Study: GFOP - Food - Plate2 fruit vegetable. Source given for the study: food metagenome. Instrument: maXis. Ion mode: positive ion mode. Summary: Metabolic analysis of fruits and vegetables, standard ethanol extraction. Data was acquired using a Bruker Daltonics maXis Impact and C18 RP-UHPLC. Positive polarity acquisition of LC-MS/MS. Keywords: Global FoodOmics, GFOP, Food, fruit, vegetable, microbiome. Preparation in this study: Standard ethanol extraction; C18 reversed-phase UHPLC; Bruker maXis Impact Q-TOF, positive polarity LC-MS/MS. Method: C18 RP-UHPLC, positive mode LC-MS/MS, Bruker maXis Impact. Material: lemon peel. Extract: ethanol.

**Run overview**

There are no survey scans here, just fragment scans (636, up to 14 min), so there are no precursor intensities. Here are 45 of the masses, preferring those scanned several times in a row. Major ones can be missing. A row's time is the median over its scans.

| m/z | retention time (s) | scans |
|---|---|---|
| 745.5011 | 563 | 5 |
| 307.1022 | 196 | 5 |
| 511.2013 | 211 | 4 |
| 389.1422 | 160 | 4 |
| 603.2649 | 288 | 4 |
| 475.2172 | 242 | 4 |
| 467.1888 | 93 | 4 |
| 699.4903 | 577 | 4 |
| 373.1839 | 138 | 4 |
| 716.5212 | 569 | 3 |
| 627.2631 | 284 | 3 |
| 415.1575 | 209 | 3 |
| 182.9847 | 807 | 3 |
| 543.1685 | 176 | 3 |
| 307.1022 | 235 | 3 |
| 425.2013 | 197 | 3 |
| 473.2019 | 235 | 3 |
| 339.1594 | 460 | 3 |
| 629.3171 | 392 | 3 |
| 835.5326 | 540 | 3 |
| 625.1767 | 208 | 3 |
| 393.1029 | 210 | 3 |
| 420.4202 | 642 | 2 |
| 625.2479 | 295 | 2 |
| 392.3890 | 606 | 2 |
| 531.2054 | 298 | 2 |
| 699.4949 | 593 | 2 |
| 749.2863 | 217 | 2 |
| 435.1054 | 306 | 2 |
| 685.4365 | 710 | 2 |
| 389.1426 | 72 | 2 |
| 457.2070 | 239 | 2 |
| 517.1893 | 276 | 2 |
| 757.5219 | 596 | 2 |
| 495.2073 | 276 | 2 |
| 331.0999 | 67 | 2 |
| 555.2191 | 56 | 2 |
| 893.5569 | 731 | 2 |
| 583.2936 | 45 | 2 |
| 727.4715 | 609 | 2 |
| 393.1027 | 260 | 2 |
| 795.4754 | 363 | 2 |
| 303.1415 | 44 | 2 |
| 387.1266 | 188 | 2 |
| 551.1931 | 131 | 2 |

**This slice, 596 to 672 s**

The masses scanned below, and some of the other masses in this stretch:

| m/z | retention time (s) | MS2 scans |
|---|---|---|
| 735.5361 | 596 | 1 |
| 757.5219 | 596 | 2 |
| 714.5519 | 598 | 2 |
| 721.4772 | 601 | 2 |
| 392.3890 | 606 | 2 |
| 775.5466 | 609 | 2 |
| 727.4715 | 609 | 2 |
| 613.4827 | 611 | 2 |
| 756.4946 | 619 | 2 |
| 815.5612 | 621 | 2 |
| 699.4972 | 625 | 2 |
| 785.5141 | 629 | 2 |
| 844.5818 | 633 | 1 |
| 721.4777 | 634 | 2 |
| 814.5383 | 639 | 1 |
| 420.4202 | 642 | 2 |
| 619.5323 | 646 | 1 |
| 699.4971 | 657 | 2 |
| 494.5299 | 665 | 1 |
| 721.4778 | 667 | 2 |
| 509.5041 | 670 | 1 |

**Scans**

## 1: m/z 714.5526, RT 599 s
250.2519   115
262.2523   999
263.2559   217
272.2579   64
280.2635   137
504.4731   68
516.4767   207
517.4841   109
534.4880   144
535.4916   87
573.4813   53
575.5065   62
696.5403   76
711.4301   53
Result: A weak lead: HexCer 34:2;O3, C40H75NO9, [M+H]+. (p = 0.53).
Peak formulas, by exact mass:
  250.2519 C17H32N+
  262.2523 C18H32N+
  272.2579 C16H34NO2+
  280.2635 C18H34NO+
  516.4767 C34H62NO2+
  517.4841 C34H63NO2+•
  534.4880 C34H64NO3+
  696.5403 C40H74NO8+ (H2O lost)

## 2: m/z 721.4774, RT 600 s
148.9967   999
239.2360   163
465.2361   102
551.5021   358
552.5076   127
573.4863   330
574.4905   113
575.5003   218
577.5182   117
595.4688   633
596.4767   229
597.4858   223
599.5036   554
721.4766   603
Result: [M+Na]+ of C39H71O8P: CCC=CCC=CCC=CCCCCCCCC(=O)OC(COC(=O)CCCCCCCCCCCCCCC)COP(=O)(O)OCC, or an isomer much like it. (p = 0.90). Likely class: Glycerophospholipids.
Candidates for C39H71O8P [M+Na]+, with the chance of each:
  CCC=CCC=CCC=CCCCCCCCC(=O)OC(COC(=O)CCCCCCCCCCCCCCC)COP(=O)(O)OCC 0.27
  CCCC=CCC=CCCCCCCCC(=O)OC(COC(=O)CCCCCCCC=CCCCCCCCC)COP(=O)(O)OCC 0.04
  CCC=CCC=CCC=CCCCCCCCCCC(=O)OC(COC(=O)CCCCCCCCCCCCC)COP(=O)(O)OCC 0.03
  other 0.66
Peak formulas, by exact mass:
  148.9967 C2H7NaO4P+
  239.2360 C16H31O+
  465.2361 C23H39NaO6P+
  575.5003 C35H68NaO4+
  597.4858 C37H66NaO4+
  721.4766 C39H71NaO8P+ (precursor)

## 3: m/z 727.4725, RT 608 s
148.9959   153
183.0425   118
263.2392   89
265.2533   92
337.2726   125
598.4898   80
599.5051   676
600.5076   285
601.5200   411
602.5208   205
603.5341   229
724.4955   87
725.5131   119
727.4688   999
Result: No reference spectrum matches. No formula scored well.

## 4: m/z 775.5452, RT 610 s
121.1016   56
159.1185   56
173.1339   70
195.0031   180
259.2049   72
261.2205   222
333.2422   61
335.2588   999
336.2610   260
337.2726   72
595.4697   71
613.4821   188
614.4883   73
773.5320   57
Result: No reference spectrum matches. No formula scored well. Fragments with one fitting formula: 121.1016 C9H13+.

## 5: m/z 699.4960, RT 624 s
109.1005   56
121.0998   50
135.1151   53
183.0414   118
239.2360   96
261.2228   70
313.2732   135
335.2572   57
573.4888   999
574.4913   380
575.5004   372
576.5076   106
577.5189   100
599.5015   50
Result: Likely formula C39H71O8P ([M+H]+, ion C39H72O8P+). (p = 0.98). Likely class: Glycerophospholipids.
Peak formulas, by exact mass:
  109.1005 C8H13+
  183.0414 C5H12O5P+
  239.2360 C16H31O+
  313.2732 C19H37O3+
  335.2572 C21H35O3+
  573.4888 C37H65O4+
  577.5189 C37H69O4+
  599.5015 C39H67O4+

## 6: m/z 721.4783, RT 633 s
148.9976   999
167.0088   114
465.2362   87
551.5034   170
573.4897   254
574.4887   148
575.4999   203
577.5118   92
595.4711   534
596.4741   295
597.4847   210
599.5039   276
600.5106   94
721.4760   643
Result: Likely formula C39H71O8P ([M+Na]+, ion C39H71NaO8P+). (p = 0.96). Likely class: Glycerophospholipids.
Peak formulas, by exact mass:
  148.9976 C2H7NaO4P+
  167.0088 C2H9NaO5P+
  465.2362 C23H39NaO6P+
  551.5034 C35H67O4+
  575.4999 C35H68NaO4+
  597.4847 C37H66NaO4+
  721.4760 C39H71NaO8P+ (precursor)

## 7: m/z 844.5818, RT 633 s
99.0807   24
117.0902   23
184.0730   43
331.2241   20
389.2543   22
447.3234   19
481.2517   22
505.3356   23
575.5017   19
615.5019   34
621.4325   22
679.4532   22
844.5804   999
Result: Level 4: C49H83NO8P+.
Peak formulas, by exact mass:
  99.0807 C6H11O+
  117.0902 C6H13O2+
  184.0730 C5H15NO4P+
  447.3234 C24H48O5P+
  575.5017 C37H67O4+
  615.5019 C42H65NO2+•
  844.5804 C49H83NO8P+ (precursor)

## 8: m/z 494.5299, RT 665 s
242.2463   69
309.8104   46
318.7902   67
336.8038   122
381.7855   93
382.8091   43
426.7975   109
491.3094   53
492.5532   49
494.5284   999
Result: Reads as inorganic or metal-containing ion. (p = 0.65)

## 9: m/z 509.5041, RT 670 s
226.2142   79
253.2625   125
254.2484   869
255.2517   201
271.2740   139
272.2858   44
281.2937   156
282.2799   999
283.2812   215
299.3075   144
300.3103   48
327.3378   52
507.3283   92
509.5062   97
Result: Likely formula C32H64N2O2 ([M+H]+, ion C32H65N2O2+). (p = 0.94). Likely class: Fatty Acyls.
Candidates for C32H64N2O2 [M+H]+, with the chance of each:
  N-[2-(tetradecanoylamino)ethyl]hexadecanamide, CCCCCCCCCCCCCCCC(=O)NCCNC(=O)CCCCCCCCCCCCC 0.50
  other 0.50
Peak formulas, by exact mass:
  254.2484 C16H32NO+
  271.2740 C16H35N2O+
  282.2799 C18H36NO+
  327.3378 C20H43N2O+
  509.5062 C32H65N2O2+ (precursor)

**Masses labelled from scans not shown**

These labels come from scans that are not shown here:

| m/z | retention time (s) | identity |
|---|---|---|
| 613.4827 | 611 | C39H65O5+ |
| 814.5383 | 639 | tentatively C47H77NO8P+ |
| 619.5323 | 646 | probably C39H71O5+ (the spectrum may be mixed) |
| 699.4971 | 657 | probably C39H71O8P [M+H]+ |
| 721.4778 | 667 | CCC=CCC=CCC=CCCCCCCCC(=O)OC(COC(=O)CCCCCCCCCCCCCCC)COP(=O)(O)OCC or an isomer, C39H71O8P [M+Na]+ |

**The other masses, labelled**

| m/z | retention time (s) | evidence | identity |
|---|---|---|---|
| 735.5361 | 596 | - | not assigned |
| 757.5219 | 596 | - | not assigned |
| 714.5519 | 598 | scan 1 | tentatively HexCer 34:2;O3, C40H75NO9 [M+H]+ |
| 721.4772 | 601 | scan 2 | CCC=CCC=CCC=CCCCCCCCC(=O)OC(COC(=O)CCCCCCCCCCCCCCC)COP(=O)(O)OCC or an isomer, C39H71O8P [M+Na]+ |
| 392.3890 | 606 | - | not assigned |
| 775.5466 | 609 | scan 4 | not assigned |
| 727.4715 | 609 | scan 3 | not assigned |
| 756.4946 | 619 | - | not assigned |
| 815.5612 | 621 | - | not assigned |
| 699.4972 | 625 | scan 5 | probably C39H71O8P [M+H]+ |
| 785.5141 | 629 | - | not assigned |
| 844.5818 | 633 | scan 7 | C49H83NO8P+ |
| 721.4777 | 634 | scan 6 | probably C39H71O8P [M+Na]+ |
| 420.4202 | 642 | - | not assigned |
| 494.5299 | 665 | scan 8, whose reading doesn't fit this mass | not assigned |
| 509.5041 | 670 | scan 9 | probably C32H64N2O2 [M+H]+ |